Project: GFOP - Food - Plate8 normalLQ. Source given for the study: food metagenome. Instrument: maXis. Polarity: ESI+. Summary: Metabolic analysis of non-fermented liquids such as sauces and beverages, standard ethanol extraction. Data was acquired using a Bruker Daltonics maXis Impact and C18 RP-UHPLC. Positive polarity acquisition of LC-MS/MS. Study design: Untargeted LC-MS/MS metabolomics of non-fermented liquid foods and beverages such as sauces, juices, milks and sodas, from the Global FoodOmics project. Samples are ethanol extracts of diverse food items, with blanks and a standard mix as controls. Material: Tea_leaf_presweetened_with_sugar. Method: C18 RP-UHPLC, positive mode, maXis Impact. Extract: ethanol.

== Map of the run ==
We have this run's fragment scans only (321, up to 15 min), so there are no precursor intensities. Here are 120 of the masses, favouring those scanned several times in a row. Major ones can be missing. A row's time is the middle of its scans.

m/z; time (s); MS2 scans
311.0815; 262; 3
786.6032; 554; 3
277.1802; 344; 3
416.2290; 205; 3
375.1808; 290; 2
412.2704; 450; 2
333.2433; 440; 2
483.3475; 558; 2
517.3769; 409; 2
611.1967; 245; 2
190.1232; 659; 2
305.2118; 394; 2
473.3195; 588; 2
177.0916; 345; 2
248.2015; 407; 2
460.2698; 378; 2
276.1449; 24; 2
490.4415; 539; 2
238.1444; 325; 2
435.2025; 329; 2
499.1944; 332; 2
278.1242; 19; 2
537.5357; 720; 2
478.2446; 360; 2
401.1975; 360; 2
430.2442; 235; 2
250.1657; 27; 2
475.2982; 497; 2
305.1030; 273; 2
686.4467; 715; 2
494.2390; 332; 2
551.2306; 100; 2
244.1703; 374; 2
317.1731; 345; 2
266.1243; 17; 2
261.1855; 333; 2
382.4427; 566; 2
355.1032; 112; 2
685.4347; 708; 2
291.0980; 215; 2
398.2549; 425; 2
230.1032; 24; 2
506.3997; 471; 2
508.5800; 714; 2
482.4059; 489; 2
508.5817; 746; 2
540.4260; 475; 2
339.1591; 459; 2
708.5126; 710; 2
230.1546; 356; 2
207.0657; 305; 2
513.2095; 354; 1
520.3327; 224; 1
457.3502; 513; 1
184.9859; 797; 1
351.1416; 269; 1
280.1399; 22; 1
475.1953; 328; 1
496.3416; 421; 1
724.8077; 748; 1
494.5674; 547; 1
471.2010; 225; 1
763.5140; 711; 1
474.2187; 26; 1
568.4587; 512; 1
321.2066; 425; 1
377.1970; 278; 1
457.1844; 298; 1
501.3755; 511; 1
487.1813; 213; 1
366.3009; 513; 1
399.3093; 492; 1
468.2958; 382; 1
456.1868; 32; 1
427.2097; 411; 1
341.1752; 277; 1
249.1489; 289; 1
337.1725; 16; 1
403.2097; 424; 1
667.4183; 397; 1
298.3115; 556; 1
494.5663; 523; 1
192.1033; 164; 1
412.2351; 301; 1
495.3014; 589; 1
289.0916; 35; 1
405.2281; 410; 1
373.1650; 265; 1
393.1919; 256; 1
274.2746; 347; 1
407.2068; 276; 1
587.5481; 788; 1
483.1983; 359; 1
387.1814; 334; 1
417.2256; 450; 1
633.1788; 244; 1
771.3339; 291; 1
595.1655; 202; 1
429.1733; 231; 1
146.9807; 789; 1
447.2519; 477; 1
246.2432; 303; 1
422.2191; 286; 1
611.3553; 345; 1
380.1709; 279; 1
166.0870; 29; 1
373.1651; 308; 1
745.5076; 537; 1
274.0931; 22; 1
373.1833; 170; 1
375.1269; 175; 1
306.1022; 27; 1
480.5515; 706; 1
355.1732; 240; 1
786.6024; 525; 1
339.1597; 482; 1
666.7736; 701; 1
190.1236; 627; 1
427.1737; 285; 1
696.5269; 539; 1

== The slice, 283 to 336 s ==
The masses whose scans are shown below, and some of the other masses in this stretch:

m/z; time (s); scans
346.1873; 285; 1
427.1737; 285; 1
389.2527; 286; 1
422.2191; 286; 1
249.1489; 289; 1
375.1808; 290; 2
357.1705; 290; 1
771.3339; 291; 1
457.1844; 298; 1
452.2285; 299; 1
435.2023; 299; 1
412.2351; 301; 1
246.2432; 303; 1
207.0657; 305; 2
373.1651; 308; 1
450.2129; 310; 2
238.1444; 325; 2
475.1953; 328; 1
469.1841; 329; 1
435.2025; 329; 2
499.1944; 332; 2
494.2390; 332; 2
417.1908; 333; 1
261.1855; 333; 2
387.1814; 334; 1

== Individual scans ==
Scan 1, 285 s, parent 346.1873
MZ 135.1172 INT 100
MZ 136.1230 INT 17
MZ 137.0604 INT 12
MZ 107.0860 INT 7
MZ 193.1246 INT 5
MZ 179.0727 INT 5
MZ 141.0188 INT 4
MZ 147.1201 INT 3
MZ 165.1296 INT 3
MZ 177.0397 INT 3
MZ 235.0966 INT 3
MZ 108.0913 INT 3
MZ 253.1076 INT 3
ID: Ranked ion formulas (unconfirmed): C16H28NO7+, score 0.66. Top candidate: [M+NH4]+ of C16H24O7. Assuming C16H28NO7+: peaks explained: 141.0188 C6H5O4+, 137.0604 C8H9O2+, 135.1172 C10H15+, 107.0860 C8H11+.

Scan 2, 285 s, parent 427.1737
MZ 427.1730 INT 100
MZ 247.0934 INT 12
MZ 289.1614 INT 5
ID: Ion formula C22H28NaO7+; adduct and structure open. This ion alone may not settle the call.

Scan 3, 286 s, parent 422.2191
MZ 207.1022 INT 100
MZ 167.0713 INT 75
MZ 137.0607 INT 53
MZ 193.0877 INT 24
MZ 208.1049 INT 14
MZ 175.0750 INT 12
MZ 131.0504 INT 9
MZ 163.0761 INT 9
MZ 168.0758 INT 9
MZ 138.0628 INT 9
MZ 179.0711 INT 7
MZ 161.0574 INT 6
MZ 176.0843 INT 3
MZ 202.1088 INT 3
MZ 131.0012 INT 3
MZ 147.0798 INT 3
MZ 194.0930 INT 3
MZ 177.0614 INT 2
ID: C22H32NO7+; most likely C22H28O7 as [M+NH4]+. No structure assigned.
Candidates for C22H28O7 [M+NH4]+, with the chance of each: COc1cc(CCC(O)CC(=O)CCc2cc(OC)c(O)c(OC)c2)ccc1O (0.43); something else (0.57)
Fragment ions: 207.1022 C12H15O3+; 193.0877 C11H13O3+; 179.0711 C10H11O3+; 175.0750 C11H11O2+; 167.0713 C9H11O3+; 163.0761 C10H11O2+; 137.0607 C8H9O2+; 131.0504 C9H7O+

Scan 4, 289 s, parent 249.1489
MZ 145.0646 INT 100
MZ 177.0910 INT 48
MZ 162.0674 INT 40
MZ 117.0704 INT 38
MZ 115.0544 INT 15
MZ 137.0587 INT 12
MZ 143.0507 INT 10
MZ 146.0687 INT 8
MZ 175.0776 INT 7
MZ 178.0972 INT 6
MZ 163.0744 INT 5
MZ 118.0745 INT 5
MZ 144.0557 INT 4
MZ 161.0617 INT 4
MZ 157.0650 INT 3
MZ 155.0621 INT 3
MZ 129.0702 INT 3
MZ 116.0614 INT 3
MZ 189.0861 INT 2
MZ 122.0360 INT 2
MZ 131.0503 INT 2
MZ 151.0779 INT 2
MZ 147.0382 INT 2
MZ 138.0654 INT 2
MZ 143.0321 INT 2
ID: Likely Gingerol, CCCC(O)CC(=O)CCc1ccc(O)c(OC)c1 (C15H22O4, [M+H-H2O]+).
Candidates for C15H22O4 [M+H-H2O]+, with the chance of each: Gingerol, CCCC(O)CC(=O)CCc1ccc(O)c(OC)c1 (0.73); something else (0.27)
Fragment ions: 177.0910 C11H13O2+ (loss of C4H8O); 162.0674 C10H10O2+•; 145.0646 C10H9O+; 117.0704 C9H9+; 115.0544 C9H7+

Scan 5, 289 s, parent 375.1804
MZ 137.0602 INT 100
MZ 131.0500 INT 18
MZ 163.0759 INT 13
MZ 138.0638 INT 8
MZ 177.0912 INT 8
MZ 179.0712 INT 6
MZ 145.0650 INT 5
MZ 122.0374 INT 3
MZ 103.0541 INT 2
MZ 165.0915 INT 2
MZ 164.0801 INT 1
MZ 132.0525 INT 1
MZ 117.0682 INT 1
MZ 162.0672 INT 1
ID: Level 2: Hexahydrocurcumin | C21H26O6 | [M+H]+ | COc1cc(CCC(=O)CC(O)CCc2ccc(O)c(OC)c2)ccc1O.
Fragment ions: 179.0712 C10H11O3+; 177.0912 C11H13O2+; 165.0915 C10H13O2+; 163.0759 C10H11O2+; 145.0650 C10H9O+; 137.0602 C8H9O2+; 131.0500 C9H7O+

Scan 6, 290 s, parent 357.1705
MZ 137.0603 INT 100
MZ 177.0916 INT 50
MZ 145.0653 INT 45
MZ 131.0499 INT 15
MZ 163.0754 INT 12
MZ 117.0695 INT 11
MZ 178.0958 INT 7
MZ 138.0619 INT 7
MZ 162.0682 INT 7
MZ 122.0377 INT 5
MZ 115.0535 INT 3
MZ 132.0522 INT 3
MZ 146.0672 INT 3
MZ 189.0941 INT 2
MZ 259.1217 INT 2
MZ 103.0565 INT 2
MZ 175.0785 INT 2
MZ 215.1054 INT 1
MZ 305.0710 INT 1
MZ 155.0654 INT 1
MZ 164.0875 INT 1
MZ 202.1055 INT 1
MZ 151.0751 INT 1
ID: Comes out with scan 5, and the two masses fit one molecule, C21H26O6, as [M+H]+ there and [M+H-H2O]+ here. Likely Hexahydrocurcumin, COc1cc(CCC(=O)CC(O)CCc2ccc(O)c(OC)c2)ccc1O (C21H26O6, [M+H-H2O]+).
Candidates, with the chance of each: Hexahydrocurcumin, COc1cc(CCC(=O)CC(O)CCc2ccc(O)c(OC)c2)ccc1O as [M+H-H2O]+ (0.72); Gingerenone A, COc1cc(CCC=CC(=O)CCc2ccc(O)c(OC)c2)ccc1O as [M+H]+ (0.04); something else (0.24)
Fragment ions: 177.0916 C11H13O2+; 163.0754 C10H11O2+; 145.0653 C10H9O+; 137.0603 C8H9O2+; 131.0499 C9H7O+; 117.0695 C9H9+

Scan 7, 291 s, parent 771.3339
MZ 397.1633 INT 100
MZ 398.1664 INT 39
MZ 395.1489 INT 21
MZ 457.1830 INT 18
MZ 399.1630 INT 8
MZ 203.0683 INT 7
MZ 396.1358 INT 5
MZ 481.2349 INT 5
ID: Elutes with scan 5, and the two masses fit one molecule, C21H26O6, as [M+H]+ there and [2M+Na]+ here. [2M+Na]+ of C21H26O6; a weak lead is Hexahydrocurcumin, COc1cc(CCC(=O)CC(O)CCc2ccc(O)c(OC)c2)ccc1O or something close to it. This ion alone may not settle the call.
Fragment ions: 481.2349 C30H34NaO4+; 457.1830 C23H30NaO8+; 397.1633 C21H26NaO6+; 203.0683 C10H12NaO3+

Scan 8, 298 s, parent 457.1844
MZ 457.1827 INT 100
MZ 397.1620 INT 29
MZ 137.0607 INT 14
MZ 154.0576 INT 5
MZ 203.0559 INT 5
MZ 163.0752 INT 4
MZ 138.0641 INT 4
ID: Ion formula C23H30NaO8+; adduct and structure open.
Fragment ions: 457.1827 C23H30NaO8+ precursor; 397.1620 C21H26NaO6+ (loss of C2H4O2); 203.0559 C8H11O6+; 163.0752 C10H11O2+; 137.0607 C8H9O2+

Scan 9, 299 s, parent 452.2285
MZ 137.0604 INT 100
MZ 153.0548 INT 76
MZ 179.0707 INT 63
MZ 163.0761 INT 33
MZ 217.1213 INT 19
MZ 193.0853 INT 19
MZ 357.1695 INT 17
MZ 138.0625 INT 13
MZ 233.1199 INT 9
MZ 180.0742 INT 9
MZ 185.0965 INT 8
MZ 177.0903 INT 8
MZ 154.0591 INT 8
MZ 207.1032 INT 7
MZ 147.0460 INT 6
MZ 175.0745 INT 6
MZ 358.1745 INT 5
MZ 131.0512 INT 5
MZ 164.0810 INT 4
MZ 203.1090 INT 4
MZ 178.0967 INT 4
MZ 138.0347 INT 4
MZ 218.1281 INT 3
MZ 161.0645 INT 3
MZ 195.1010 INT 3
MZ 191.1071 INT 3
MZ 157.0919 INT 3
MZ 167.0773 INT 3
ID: C23H34NO8+; most likely C23H30O8 as [M+NH4]+. No structure assigned.
Fragment ions: 357.1695 C21H25O5+; 207.1032 C12H15O3+; 185.0965 C13H13O+; 179.0707 C10H11O3+; 163.0761 C10H11O2+; 153.0548 C8H9O3+; 137.0604 C8H9O2+

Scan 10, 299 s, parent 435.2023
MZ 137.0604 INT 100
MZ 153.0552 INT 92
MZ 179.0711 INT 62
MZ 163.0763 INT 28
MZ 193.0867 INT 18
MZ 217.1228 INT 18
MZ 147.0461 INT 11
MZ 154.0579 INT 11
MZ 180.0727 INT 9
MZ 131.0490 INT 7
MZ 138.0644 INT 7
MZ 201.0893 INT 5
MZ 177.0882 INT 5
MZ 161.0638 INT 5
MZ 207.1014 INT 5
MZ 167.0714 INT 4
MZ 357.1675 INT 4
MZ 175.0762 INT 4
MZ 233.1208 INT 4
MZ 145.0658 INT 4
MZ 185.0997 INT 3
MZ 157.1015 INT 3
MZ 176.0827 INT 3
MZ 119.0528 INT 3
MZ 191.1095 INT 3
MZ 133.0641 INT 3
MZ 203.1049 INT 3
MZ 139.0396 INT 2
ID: Appears at about the same time as scan 9, and together they fit one molecule, C23H30O8, as [M+NH4]+ there and [M+H]+ here. So this ion is probably C23H31O8+.
Fragment ions: 217.1228 C14H17O2+; 207.1014 C12H15O3+; 193.0867 C11H13O3+; 179.0711 C10H11O3+; 175.0762 C11H11O2+; 167.0714 C9H11O3+; 163.0763 C10H11O2+; 153.0552 C8H9O3+; 137.0604 C8H9O2+; 131.0490 C9H7O+

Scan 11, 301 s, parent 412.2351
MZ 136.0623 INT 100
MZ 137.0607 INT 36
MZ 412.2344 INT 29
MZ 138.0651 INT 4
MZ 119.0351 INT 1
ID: Tentatively CCCCCC(CC(=O)CCc1ccc(O)c(OC)c1)n1cnc2c(N)ncnc21 (C22H29N5O3, [M+H]+).
Candidates for C22H29N5O3 [M+H]+, with the chance of each: CCCCCC(CC(=O)CCc1ccc(O)c(OC)c1)n1cnc2c(N)ncnc21 (0.65); something else (0.35)
Fragment ions: 412.2344 C22H30N5O3+ precursor; 137.0607 C8H9O2+; 136.0623 C5H6N5+

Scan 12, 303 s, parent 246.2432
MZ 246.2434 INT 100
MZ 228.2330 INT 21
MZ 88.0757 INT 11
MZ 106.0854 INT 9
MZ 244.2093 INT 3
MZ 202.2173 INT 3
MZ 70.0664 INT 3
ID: Ion formula C14H32NO2+; adduct and structure open.
Fragment ions: 246.2434 C14H32NO2+ precursor; 228.2330 C14H30NO+ (loss of H2O); 202.2173 C12H28NO+ (loss of C2H4O)

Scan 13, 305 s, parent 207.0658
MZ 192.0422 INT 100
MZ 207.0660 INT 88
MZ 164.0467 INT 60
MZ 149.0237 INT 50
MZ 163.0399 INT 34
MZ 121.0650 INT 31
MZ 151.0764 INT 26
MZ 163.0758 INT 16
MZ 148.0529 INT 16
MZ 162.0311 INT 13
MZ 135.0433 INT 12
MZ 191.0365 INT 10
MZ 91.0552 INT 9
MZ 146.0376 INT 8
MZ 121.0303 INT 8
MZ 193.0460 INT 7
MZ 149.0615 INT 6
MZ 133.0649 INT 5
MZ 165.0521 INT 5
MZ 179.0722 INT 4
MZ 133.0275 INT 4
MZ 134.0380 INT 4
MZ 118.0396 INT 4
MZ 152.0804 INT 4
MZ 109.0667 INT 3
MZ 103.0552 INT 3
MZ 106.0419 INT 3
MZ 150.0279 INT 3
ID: C11H10O4, seen as [M+H]+. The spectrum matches Citropten, COc1cc(OC)c2ccc(=O)oc2c1 (MSI level 2).
Fragment ions: 207.0660 C11H11O4+ precursor; 192.0422 C10H8O4+•; 179.0722 C10H11O3+ (loss of CO); 164.0467 C9H8O3+•; 163.0758 C10H11O2+ (loss of CO2); 163.0399 C9H7O3+ (loss of C2H4O); 162.0311 C9H6O3+•; 151.0764 C9H11O2+ (loss of C2O2); 149.0237 C8H5O3+ (loss of C3H6O); 148.0529 C9H8O2+•; 133.0649 C9H9O+ (loss of C2H2O3); 121.0650 C8H9O+ (loss of C3H2O3); 103.0552 C8H7+

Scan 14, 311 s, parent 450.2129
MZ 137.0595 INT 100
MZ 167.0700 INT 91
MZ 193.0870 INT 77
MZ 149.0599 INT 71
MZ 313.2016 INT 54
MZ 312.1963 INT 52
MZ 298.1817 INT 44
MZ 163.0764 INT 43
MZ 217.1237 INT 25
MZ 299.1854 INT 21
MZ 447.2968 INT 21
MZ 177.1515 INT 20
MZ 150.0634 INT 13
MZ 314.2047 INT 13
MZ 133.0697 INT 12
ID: Best ion formula, uncertain: C23H32NO8+.
Fragment ions: 313.2016 C17H29O5+; 312.1963 C20H26NO2+; 298.1817 C19H24NO2+; 217.1237 C14H17O2+; 193.0870 C11H13O3+; 177.1515 C12H19N+•; 167.0700 C9H11O3+; 163.0764 C10H11O2+; 149.0599 C9H9O2+; 137.0595 C8H9O2+

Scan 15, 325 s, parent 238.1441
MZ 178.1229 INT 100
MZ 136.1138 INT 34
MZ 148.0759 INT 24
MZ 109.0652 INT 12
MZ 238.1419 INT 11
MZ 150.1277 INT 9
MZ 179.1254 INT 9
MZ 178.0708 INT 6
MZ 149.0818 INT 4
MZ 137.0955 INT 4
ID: C13H20NO3+; most likely C13H19NO3 as [M+H]+. No structure assigned.
Fragment ions: 178.1229 C11H16NO+ (loss of C2H4O2); 150.1277 C10H16N+ (loss of C3H4O3); 148.0759 C9H10NO+ (loss of C4H10O2); 136.1138 C9H14N+; 109.0652 C7H9O+

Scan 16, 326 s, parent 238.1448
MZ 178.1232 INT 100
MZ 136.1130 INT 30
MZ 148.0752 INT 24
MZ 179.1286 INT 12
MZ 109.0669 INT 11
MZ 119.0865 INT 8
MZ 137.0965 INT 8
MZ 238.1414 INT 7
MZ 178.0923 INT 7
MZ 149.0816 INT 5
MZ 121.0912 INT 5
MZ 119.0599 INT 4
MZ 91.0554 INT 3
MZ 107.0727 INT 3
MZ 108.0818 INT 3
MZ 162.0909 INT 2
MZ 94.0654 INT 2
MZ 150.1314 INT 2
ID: C13H20NO3+; most likely C13H19NO3 as [M+H]+. No structure assigned.
Fragment ions: 178.1232 C11H16NO+ (loss of C2H4O2); 137.0965 C9H13O+; 136.1130 C9H14N+; 119.0865 C9H11+

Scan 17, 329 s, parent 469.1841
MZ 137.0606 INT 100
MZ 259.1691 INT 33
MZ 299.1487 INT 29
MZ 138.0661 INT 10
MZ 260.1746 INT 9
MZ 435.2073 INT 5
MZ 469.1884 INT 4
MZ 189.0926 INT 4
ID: Best ion formula, uncertain: C24H30NaO8+.
Fragment ions: 469.1884 C24H30NaO8+ precursor; 137.0606 C8H9O2+

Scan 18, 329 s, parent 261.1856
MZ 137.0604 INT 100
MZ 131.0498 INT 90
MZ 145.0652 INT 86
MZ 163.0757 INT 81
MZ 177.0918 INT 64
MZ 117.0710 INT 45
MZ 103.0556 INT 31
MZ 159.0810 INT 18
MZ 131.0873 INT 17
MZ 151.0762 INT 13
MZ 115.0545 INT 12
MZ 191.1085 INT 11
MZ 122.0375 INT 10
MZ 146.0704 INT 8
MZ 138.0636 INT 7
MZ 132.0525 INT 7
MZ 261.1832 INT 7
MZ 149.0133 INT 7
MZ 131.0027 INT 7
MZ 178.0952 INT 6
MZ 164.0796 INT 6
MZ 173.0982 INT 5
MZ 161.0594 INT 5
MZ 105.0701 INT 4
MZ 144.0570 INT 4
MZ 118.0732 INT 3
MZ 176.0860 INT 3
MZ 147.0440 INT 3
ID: Tentatively Paradol, CCCCCCCC(=O)CCc1ccc(O)c(OC)c1 (C17H26O3, [M+H-H2O]+).
Candidates for C17H26O3 [M+H-H2O]+, with the chance of each: Paradol, CCCCCCCC(=O)CCc1ccc(O)c(OC)c1 (0.67); something else (0.33)
Fragment ions: 261.1832 C17H25O2+ precursor; 191.1085 C12H15O2+ (loss of C5H10); 177.0918 C11H13O2+ (loss of C6H12); 163.0757 C10H11O2+ (loss of C7H14); 161.0594 C10H9O2+; 159.0810 C11H11O+; 151.0762 C9H11O2+; 145.0652 C10H9O+; 137.0604 C8H9O2+; 131.0498 C9H7O+; 122.0375 C7H6O2+•; 117.0710 C9H9+; 115.0545 C9H7+; 105.0701 C8H9+; 103.0556 C8H7+

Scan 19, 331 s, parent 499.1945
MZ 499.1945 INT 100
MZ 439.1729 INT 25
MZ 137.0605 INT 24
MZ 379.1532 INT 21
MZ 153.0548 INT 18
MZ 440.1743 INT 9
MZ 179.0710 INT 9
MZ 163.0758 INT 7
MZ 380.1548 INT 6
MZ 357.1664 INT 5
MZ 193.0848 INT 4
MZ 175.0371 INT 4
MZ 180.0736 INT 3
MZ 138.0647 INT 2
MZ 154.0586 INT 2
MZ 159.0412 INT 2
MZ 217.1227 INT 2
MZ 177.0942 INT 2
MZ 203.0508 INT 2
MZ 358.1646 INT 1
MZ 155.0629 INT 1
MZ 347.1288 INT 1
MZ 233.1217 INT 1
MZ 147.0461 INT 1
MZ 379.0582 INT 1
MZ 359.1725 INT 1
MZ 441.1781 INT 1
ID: Tentatively COc1cc(CCC(CC(CCc2cc(O)c(O)c(OC)c2)OC(C)=O)OC(C)=O)ccc1O (C25H32O9, [M+Na]+).
Candidates for C25H32O9 [M+Na]+, with the chance of each: COc1cc(CCC(CC(CCc2cc(O)c(O)c(OC)c2)OC(C)=O)OC(C)=O)ccc1O (0.56); something else (0.44)
Fragment ions: 499.1945 C25H32NaO9+ precursor; 439.1729 C23H28NaO7+ (loss of C2H4O2); 357.1664 C19H26NaO5+; 217.1227 C14H17O2+; 193.0848 C9H14NaO3+; 179.0710 C10H11O3+; 175.0371 C8H8NaO3+; 163.0758 C10H11O2+; 153.0548 C8H9O3+; 137.0605 C8H9O2+

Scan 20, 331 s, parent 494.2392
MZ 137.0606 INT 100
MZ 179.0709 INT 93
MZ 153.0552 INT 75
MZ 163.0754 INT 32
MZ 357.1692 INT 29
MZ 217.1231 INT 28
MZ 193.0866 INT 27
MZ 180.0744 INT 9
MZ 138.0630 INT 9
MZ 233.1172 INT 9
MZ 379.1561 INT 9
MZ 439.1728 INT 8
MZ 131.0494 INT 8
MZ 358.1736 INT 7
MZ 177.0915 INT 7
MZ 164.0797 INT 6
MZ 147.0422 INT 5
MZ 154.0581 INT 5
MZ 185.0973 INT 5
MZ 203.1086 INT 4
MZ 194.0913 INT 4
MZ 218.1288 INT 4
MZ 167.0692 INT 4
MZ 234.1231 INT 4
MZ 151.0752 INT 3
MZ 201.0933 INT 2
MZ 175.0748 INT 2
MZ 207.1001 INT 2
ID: Comes out with scan 19, and the two masses fit one molecule, C25H32O9, as [M+Na]+ there and [M+NH4]+ here. [M+NH4]+ of C25H32O9; a weak lead is COc1cc(CCC(CC(CCc2cc(O)c(O)c(OC)c2)OC(C)=O)OC(C)=O)ccc1O or something close to it.
Candidates for C25H32O9 [M+NH4]+, with the chance of each: COc1cc(CCC(CC(CCc2cc(O)c(O)c(OC)c2)OC(C)=O)OC(C)=O)ccc1O (0.39); something else (0.61)
Fragment ions: 379.1561 C23H23O5+; 357.1692 C21H25O5+; 233.1172 C14H17O3+; 217.1231 C14H17O2+; 203.1086 C13H15O2+; 193.0866 C11H13O3+; 185.0973 C13H13O+; 179.0709 C10H11O3+; 177.0915 C11H13O2+; 163.0754 C10H11O2+; 153.0552 C8H9O3+; 137.0606 C8H9O2+; 131.0494 C9H7O+

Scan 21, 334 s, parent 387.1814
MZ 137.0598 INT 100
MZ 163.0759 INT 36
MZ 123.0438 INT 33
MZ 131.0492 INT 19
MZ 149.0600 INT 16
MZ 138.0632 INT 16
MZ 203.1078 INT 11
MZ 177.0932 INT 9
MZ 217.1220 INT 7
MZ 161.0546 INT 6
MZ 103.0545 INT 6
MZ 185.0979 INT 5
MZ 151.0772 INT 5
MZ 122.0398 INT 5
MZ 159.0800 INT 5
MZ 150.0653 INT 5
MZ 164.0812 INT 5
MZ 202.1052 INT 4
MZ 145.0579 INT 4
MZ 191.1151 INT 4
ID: Ion formula C22H27O6+; adduct and structure open. Likely class: Diarylheptanoids.
Candidates, with the chance of each: COc1cc(CCC(C=CCCc2ccc(O)c(O)c2)OC(C)=O)ccc1O as [M+H]+ (in silico) (0.09); COc1cc(CCC(CC(O)CCc2ccc(O)c(O)c2)OC(C)=O)ccc1O as [M+H-H2O]+ (in silico) (0.03); something else (0.88)
Fragment ions: 217.1220 C14H17O2+; 203.1078 C13H15O2+; 185.0979 C13H13O+; 163.0759 C10H11O2+; 149.0600 C9H9O2+; 137.0598 C8H9O2+; 131.0492 C9H7O+; 123.0438 C7H7O2+; 103.0545 C8H7+

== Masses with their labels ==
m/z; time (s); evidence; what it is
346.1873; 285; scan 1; not assigned
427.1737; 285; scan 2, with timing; probably [M+Na]+ of the molecule that gives 422.2191 (C22H28O7)
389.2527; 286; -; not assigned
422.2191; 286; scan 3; probably C22H28O7 [M+NH4]+
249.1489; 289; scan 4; likely Gingerol, C15H22O4 [M+H-H2O]+
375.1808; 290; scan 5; putatively Hexahydrocurcumin, C21H26O6 [M+H]+
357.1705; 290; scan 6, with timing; probably [M+H-H2O]+ of the molecule that gives 375.1808 (putatively Hexahydrocurcumin)
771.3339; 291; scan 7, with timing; probably [2M+Na]+ of the molecule that gives 375.1808 (putatively Hexahydrocurcumin)
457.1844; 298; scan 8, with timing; probably [M+Na]+ of the molecule that gives 435.2023 (C23H30O8)
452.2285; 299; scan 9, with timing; probably [M+NH4]+ of the molecule that gives 435.2023 (C23H30O8)
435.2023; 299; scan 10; probably C23H30O8 [M+H]+
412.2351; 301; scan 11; tentatively CCCCCC(CC(=O)CCc1ccc(O)c(OC)c1)n1cnc2c(N)ncnc21, C22H29N5O3 [M+H]+
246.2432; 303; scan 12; C14H32NO2+
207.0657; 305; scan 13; putatively Citropten, C11H10O4 [M+H]+
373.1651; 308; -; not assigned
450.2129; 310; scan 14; tentatively C23H32NO8+
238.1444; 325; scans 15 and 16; probably C13H19NO3 [M+H]+
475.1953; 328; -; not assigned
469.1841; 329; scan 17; tentatively C24H30NaO8+
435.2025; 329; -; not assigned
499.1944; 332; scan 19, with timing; probably [M+Na]+ of the molecule that gives 494.2390 (C25H32O9)
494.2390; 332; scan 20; tentatively COc1cc(CCC(CC(CCc2cc(O)c(O)c(OC)c2)OC(C)=O)OC(C)=O)ccc1O or an isomer, C25H32O9 [M+NH4]+
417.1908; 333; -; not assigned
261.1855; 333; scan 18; tentatively Paradol, C17H26O3 [M+H-H2O]+
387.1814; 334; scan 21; C22H27O6+

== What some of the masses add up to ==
- At 286 s, 2 masses probably come from one molecule, C22H28O7: 422.2191 [M+NH4]+ and 427.1737 [M+Na]+.
- At 290 s, 3 masses probably come from one molecule, putatively Hexahydrocurcumin (C21H26O6): 375.1808 [M+H]+, 357.1705 [M+H-H2O]+ and 771.3339 [2M+Na]+.
- At 299 s, 3 masses probably come from one molecule, C23H30O8: 435.2023 [M+H]+, 457.1844 [M+Na]+ and 452.2285 [M+NH4]+.
- At 332 s, 2 masses probably come from one molecule, tentatively COc1cc(CCC(CC(CCc2cc(O)c(O)c(OC)c2)OC(C)=O)OC(C)=O)ccc1O or an isomer (C25H32O9): 494.2390 [M+NH4]+ and 499.1944 [M+Na]+.